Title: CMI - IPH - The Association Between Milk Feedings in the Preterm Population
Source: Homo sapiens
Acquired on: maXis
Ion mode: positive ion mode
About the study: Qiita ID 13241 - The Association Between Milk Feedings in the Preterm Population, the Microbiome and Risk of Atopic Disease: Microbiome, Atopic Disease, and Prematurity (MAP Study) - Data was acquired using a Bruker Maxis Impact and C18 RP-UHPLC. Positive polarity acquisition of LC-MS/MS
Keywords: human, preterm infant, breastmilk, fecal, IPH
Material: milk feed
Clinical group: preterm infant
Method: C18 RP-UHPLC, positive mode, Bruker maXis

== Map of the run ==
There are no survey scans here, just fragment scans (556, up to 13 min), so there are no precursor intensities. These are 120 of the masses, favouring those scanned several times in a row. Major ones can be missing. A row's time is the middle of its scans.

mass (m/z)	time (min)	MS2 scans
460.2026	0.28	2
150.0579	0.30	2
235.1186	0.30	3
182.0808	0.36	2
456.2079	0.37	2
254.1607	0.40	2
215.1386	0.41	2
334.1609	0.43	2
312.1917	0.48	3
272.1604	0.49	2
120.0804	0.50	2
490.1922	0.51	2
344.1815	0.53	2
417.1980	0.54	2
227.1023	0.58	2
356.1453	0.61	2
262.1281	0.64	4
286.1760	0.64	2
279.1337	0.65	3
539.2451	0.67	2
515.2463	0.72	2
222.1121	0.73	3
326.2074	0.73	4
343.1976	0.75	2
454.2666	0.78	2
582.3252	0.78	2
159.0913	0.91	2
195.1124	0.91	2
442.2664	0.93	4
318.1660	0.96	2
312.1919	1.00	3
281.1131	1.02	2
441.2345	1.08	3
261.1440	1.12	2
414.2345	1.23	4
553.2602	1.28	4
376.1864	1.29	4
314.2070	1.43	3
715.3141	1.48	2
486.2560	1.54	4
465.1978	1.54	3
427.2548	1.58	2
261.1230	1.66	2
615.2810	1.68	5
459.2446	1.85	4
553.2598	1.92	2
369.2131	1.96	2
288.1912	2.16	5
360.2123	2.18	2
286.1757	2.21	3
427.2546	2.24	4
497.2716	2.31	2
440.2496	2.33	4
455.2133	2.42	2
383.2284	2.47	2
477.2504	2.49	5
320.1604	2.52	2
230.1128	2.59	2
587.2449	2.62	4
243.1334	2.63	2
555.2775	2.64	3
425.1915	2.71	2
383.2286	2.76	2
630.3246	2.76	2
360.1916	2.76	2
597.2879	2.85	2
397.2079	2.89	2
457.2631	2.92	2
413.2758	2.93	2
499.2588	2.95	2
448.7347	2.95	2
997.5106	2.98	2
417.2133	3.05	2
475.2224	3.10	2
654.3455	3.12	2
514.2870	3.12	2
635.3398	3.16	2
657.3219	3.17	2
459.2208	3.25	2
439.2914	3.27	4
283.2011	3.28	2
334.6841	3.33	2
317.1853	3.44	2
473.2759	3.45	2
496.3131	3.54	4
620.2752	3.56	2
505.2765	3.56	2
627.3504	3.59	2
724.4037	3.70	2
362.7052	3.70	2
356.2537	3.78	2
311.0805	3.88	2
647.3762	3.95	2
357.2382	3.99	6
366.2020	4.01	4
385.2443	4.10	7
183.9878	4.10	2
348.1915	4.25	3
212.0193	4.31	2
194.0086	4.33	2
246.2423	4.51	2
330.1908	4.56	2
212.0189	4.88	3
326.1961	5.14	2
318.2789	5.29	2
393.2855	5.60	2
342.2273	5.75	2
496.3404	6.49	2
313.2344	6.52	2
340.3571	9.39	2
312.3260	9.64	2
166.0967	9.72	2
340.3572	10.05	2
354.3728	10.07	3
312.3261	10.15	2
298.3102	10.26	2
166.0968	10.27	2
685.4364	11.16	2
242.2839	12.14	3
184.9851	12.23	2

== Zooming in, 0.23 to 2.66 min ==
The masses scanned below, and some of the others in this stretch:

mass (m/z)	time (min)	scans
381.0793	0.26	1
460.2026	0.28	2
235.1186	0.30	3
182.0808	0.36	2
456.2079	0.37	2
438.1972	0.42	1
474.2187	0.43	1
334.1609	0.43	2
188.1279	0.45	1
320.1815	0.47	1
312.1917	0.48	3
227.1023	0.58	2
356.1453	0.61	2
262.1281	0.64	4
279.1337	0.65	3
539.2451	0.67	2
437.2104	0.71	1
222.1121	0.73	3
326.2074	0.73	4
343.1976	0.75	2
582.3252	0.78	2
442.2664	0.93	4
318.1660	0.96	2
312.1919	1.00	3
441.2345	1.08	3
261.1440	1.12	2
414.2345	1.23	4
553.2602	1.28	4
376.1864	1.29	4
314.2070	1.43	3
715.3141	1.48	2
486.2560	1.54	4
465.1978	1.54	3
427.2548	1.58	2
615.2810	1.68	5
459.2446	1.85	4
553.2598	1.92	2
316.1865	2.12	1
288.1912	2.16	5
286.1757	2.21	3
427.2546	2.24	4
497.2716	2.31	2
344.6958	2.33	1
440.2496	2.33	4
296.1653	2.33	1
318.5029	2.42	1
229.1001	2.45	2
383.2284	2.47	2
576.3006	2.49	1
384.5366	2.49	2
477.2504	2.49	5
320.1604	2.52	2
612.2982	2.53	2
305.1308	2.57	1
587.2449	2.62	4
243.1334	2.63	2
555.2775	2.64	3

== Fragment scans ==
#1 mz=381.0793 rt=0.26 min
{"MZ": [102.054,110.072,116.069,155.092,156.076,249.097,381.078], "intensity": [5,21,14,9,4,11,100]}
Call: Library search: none. Formula candidates: C14H17N6O3S2+, score 0.15. Fragments with one fitting formula: 156.076 C6H10N3O2+, 155.092 C6H11N4O+, 102.054 C4H8NO2+.

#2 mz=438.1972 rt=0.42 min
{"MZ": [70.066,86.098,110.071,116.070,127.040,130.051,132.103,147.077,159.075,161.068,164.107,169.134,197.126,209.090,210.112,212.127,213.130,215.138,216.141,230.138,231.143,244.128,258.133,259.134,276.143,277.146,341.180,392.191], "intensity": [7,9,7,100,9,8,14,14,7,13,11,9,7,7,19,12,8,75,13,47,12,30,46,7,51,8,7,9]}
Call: Tentative composition C18H32NO11+. A better scan would help confirm this. Estimated probability 0.86.
Ranked candidates for C18H33NO12 [M+H-H2O]+:
  8% CC(C)CC(NCC1(O)OC(CO)C(OC2OC(CO)C(O)C(O)C2O)C1O)C(=O)O
  3% CC(C)CC(NCC1(O)OCC(O)C(OC2OC(CO)C(O)C(O)C2O)C1O)C(=O)O
  89% other
Annotated peaks:
  116.070: C5H10NO2+
  164.107: C10H14NO+
  210.112: C11H16NO3+
  212.127: C11H18NO3+
  230.138: C11H20NO4+
  258.133: C12H20NO5+
  276.143: C12H22NO6+
  341.180: C14H29O9+ loss of C4H3NO2
  392.191: C17H30NO9+ loss of CH2O2

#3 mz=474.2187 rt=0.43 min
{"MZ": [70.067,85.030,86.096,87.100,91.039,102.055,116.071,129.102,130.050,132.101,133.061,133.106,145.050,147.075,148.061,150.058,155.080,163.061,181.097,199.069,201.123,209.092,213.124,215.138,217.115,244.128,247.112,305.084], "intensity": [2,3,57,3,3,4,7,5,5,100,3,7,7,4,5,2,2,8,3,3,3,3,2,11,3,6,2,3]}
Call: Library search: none. No formula scored well. Fragments with one fitting formula: 132.101 C6H14NO2+, 116.071 C5H10NO2+, 86.096 C5H12N+.

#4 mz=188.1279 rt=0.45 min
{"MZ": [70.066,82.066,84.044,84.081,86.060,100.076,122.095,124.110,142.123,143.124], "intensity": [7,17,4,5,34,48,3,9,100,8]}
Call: Likely 4-methyl-2-(2-oxopropylamino)pentanoic acid, CC(=O)CNC(CC(C)C)C(=O)O or a close isomer (C9H17NO3, [M+H]+). Estimated probability 0.73.
Annotated peaks:
  84.081: C5H10N+
  86.060: C4H8NO+
  100.076: C5H10NO+ loss of C4H8O2
  142.123: C8H16NO+ loss of CH2O2

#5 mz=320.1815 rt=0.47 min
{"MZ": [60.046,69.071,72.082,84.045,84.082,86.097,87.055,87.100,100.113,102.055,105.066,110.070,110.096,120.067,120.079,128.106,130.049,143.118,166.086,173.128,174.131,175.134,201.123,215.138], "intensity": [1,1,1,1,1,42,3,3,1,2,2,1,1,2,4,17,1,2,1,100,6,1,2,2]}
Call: Ion C13H26N3O6+, likely [M+H]+ of C13H25N3O6; structure open. Estimated probability 0.97.
Annotated peaks:
  86.097: C5H12N+
  128.106: C7H14NO+
  173.128: C8H17N2O2+

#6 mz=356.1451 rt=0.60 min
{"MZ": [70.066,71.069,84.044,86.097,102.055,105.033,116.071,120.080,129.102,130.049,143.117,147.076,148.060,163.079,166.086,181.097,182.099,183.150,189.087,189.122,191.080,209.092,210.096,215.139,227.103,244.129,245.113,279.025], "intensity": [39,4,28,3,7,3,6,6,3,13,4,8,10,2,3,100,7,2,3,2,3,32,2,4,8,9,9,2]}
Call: Ion C15H22N3O7+, likely [M+H]+ of C15H21N3O7; structure open. Estimated probability 0.88. Class: Polypeptides.
Ranked candidates:
  18% O=C(O)CCC(NC(=O)C1CCCN1C(=O)C1CCC(=O)N1)C(=O)O as [M+H]+ (in silico)
  4% Glu-Pro-Glu, NC(CCC(=O)O)C(=O)N1CCCC1C(=O)NC(CCC(=O)O)C(=O)O as [M+H-H2O]+
  78% other
Annotated peaks:
  70.066: C4H8N+
  84.044: C4H6NO+
  102.055: C4H8NO2+
  116.071: C5H10NO2+
  120.080: C8H10N+
  130.049: C5H8NO3+
  147.076: C5H11N2O3+
  148.060: C5H10NO4+
  181.097: C9H13N2O2+
  209.092: C10H13N2O3+
  215.139: C10H19N2O3+
  227.103: C10H15N2O4+
  244.129: C10H18N3O4+
  245.113: C10H17N2O5+

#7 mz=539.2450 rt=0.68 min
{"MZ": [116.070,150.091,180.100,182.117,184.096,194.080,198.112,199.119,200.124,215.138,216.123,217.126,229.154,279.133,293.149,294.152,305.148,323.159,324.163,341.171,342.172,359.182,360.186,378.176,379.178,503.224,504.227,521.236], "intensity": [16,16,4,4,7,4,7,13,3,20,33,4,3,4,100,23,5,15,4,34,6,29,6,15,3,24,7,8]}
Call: Ion C22H39N2O13+, likely [M+H]+ of C22H38N2O13; structure open. Estimated probability 0.89.
Annotated peaks:
  116.070: C5H10NO2+
  150.091: C9H12NO+
  182.117: C10H16NO2+
  184.096: C9H14NO3+
  194.080: C10H12NO3+
  198.112: C10H16NO3+
  215.138: C10H19N2O3+
  216.123: C10H18NO4+
  293.149: C15H21N2O4+
  341.171: C16H25N2O6+
  359.182: C16H27N2O7+
  378.176: C16H28NO9+
  503.224: C22H35N2O11+ loss of 2 H2O

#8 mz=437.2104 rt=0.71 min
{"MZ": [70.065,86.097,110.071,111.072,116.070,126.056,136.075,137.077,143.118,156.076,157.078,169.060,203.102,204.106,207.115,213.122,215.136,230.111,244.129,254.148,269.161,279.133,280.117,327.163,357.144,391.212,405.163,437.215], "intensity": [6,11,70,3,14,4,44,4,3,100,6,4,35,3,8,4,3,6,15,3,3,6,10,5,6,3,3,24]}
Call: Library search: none. No formula scored well. Fragments with one fitting formula: 156.076 C6H10N3O2+, 136.075 C8H10NO+, 116.070 C5H10NO2+, 110.071 C5H8N3+, 86.097 C5H12N+, 70.065 C4H8N+.

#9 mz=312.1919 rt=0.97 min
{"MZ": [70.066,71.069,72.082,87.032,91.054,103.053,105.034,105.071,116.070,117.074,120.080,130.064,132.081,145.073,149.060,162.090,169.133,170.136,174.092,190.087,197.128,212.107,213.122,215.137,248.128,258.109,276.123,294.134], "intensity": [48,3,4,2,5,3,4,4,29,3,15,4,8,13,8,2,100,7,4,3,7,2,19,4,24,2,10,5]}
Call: Likely Val-pro-pro, CC(C)C(N)C(=O)N1CCCC1C(=O)N1CCCC1C(=O)O or a close isomer (C15H25N3O4, [M+H]+). Estimated probability 0.80.
Ranked candidates for C15H25N3O4 [M+H]+:
  47% Val-pro-pro, CC(C)C(N)C(=O)N1CCCC1C(=O)N1CCCC1C(=O)O
  17% Pro-Val-Pro, CC(C)C(NC(=O)C1CCCN1)C(=O)N1CCCC1C(=O)O
  36% other
Annotated peaks:
  70.066: C4H8N+
  72.082: C4H10N+
  91.054: C7H7+
  105.034: C7H5O+
  116.070: C5H10NO2+
  120.080: C8H10N+
  132.081: C9H10N+
  149.060: C9H9O2+
  169.133: C9H17N2O+
  197.128: C10H17N2O2+
  213.122: C10H17N2O3+ loss of C5H9NO
  248.128: C14H18NO3+

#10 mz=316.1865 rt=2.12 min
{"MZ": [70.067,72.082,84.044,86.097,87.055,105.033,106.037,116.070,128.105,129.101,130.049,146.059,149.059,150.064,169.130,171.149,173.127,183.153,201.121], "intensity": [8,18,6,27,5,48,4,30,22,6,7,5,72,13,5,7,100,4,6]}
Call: Ion C14H26N3O5+, likely [M+H]+ of C14H25N3O5; structure open. Estimated probability 0.97.
Ranked candidates for C14H25N3O5 [M+H]+:
  10% Ser-Ile-Pro, CCC(C)C(NC(=O)C(N)CO)C(=O)N1CCCC1C(=O)O
  7% Ser-Leu-Pro, CC(C)CC(NC(=O)C(N)CO)C(=O)N1CCCC1C(=O)O
  5% Leu-Ser-Pro, CC(C)CC(N)C(=O)NC(CO)C(=O)N1CCCC1C(=O)O
  78% other
Annotated peaks:
  84.044: C4H6NO+
  86.097: C5H12N+
  87.055: C3H7N2O+
  105.033: C7H5O+
  116.070: C5H10NO2+
  129.101: C6H13N2O+
  130.049: C5H8NO3+
  146.059: C9H8NO+
  149.059: C9H9O2+
  171.149: C9H19N2O+
  173.127: C8H17N2O2+

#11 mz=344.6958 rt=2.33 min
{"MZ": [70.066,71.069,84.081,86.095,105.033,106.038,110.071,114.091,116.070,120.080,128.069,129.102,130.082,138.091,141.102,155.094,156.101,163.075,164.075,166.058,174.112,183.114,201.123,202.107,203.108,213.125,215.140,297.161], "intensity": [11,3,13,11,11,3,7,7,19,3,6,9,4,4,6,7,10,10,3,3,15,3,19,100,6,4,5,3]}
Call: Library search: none. No formula scored well. Fragments with one fitting formula: 141.102 C7H13N2O+, 116.070 C5H10NO2+, 110.071 C5H8N3+, 84.081 C5H10N+.

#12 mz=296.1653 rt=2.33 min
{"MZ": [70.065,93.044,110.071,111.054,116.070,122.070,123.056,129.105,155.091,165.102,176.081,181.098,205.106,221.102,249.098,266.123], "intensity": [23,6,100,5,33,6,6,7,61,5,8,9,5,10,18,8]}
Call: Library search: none. No formula scored well. Fragments with one fitting formula: 116.070 C5H10NO2+, 93.044 C5H5N2+, 70.065 C4H8N+.

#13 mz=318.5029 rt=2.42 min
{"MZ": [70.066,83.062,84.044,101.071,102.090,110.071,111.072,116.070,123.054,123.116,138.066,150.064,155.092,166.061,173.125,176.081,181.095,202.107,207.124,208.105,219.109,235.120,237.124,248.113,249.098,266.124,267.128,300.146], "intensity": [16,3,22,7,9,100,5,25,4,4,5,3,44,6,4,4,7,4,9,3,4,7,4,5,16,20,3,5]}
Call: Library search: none. No formula scored well. Fragments with one fitting formula: 116.070 C5H10NO2+, 110.071 C5H8N3+, 101.071 C4H9N2O+, 84.044 C4H6NO+.

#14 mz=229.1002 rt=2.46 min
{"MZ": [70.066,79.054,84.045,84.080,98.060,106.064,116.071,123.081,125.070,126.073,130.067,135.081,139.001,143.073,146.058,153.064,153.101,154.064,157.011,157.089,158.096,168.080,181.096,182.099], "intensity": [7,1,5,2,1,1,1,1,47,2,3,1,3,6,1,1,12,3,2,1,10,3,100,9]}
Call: Tentatively cyclo(methionylpropyl), CSCCC1NC(=O)C2CCCN2C1=O or a related isomer (C10H16N2O2S, [M+H]+). Estimated probability 0.59.
Annotated peaks:
  84.045: C4H6NO+
  125.070: C6H9N2O+
  153.101: C8H13N2O+ loss of C2H4OS
  181.096: C9H13N2O2+ loss of CH4S

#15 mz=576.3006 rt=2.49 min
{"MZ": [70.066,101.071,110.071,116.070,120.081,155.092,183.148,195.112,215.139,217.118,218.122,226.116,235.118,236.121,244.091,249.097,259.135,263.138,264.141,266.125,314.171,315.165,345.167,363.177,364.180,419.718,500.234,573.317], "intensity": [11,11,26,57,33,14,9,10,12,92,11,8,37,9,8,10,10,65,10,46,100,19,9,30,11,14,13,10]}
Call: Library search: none. No formula scored well. Fragments with one fitting formula: 155.092 C6H11N4O+, 120.081 C8H10N+, 116.070 C5H10NO2+, 101.071 C4H9N2O+.

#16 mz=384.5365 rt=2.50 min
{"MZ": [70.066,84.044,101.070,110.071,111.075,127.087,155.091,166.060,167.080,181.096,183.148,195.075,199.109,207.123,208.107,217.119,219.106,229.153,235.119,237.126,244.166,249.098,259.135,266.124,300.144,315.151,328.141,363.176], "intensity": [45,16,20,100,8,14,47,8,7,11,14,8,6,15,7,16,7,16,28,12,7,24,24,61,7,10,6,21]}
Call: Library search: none. No formula scored well. Fragments with one fitting formula: 127.087 C6H11N2O+, 101.070 C4H9N2O+, 84.044 C4H6NO+, 70.066 C4H8N+.

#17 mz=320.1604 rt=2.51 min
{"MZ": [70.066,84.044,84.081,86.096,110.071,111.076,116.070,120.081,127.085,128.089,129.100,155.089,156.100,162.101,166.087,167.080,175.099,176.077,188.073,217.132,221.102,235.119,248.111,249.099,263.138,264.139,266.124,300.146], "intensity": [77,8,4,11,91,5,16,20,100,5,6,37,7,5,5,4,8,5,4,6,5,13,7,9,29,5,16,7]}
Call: Likely Gly-Pro-Phe, NCC(=O)N1CCCC1C(=O)NC(Cc1ccccc1)C(=O)O or a close isomer (C16H21N3O4, [M+H]+). Estimated probability 0.73.
Annotated peaks:
  84.044: C4H6NO+
  84.081: C5H10N+
  86.096: C5H12N+
  110.071: C5H8N3+
  116.070: C5H10NO2+
  120.081: C8H10N+
  127.085: C6H11N2O+
  162.101: C9H12N3+
  235.119: C13H17NO3+•
  263.138: C14H19N2O3+ loss of C2H3NO

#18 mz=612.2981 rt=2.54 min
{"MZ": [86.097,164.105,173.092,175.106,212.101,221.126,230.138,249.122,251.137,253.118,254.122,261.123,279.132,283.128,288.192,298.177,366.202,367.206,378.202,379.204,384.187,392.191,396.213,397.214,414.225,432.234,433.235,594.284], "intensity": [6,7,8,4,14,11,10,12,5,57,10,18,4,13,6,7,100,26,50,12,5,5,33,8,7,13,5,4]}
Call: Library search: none. Formula candidates: C26H42N7O10+, score 0.08. Precursor loses C6H12O6 to 432.234. Fragments with one fitting formula: 173.092 C7H13N2O3+, 86.097 C5H12N+.

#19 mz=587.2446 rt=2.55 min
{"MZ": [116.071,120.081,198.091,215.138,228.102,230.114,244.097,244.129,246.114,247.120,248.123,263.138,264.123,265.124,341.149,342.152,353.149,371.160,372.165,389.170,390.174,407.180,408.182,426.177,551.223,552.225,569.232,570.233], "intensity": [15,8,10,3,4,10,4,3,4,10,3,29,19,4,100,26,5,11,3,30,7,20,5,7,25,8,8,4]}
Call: Tentative composition C26H39N2O13+. Estimated probability 0.61.
Annotated peaks:
  116.071: C5H10NO2+
  120.081: C8H10N+
  198.091: C13H12NO+
  228.102: C14H14NO2+
  244.097: C14H14NO3+
  263.138: C14H19N2O3+
  264.123: C14H18NO4+
  389.170: C20H25N2O6+
  407.180: C20H27N2O7+
  551.223: C26H35N2O11+ loss of 2 H2O
  569.232: C26H37N2O12+ loss of H2O

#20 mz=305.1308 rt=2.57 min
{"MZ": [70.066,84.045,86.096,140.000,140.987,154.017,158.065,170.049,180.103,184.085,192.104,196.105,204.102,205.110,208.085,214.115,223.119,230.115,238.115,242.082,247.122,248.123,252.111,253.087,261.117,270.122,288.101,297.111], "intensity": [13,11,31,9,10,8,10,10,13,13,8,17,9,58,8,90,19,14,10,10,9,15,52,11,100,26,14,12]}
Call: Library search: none. No formula scored well. Fragments with one fitting formula: 86.096 C5H12N+.

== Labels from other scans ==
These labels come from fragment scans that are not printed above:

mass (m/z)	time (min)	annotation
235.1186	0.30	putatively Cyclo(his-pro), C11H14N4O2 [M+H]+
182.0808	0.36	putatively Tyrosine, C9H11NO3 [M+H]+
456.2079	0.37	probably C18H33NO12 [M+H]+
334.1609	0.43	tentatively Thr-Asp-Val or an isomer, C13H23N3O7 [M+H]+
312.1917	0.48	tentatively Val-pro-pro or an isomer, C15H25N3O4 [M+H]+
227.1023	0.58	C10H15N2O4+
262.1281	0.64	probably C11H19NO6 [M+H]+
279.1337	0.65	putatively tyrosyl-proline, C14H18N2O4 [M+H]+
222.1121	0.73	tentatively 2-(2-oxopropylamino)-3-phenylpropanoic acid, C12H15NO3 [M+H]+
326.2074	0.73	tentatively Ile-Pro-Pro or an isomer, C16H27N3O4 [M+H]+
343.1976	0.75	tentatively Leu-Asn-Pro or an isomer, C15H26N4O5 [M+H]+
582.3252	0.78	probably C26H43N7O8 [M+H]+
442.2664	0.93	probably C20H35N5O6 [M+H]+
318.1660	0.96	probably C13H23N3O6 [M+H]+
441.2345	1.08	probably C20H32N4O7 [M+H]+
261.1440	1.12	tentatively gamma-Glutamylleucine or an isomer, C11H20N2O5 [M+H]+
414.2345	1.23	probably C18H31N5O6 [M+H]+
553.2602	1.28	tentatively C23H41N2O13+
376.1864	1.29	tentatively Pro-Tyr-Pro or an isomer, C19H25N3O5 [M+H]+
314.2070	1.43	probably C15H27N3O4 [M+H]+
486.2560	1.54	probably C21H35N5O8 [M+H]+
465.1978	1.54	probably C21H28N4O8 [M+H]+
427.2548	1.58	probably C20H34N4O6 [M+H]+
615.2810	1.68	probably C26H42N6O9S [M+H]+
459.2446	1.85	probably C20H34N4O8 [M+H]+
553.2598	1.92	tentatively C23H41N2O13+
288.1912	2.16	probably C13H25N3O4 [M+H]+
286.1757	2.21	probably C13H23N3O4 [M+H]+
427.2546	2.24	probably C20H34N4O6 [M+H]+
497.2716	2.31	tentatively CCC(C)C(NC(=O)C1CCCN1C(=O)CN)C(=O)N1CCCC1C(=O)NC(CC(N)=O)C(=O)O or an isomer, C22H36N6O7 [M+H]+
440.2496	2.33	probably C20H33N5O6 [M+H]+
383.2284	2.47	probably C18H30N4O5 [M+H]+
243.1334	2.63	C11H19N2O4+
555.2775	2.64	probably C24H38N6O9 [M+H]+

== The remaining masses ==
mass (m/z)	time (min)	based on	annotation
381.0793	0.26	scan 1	not assigned
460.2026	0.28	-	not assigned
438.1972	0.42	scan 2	tentatively C18H32NO11+
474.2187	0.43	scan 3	not assigned
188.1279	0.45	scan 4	likely 4-methyl-2-(2-oxopropylamino)pentanoic acid or an isomer, C9H17NO3 [M+H]+
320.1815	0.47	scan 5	probably C13H25N3O6 [M+H]+
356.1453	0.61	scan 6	probably C15H21N3O7 [M+H]+
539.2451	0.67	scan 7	probably C22H38N2O13 [M+H]+
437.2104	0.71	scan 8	not assigned
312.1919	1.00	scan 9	likely Val-pro-pro or an isomer, C15H25N3O4 [M+H]+
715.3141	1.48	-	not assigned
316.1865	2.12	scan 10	probably C14H25N3O5 [M+H]+
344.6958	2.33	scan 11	not assigned
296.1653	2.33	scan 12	not assigned
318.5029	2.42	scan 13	not assigned
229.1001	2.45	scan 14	tentatively cyclo(methionylpropyl) or an isomer, C10H16N2O2S [M+H]+
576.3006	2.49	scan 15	not assigned
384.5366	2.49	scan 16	not assigned
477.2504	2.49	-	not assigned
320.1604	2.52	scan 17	likely Gly-Pro-Phe or an isomer, C16H21N3O4 [M+H]+
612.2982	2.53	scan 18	not assigned
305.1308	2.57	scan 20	not assigned
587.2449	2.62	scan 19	tentatively C26H39N2O13+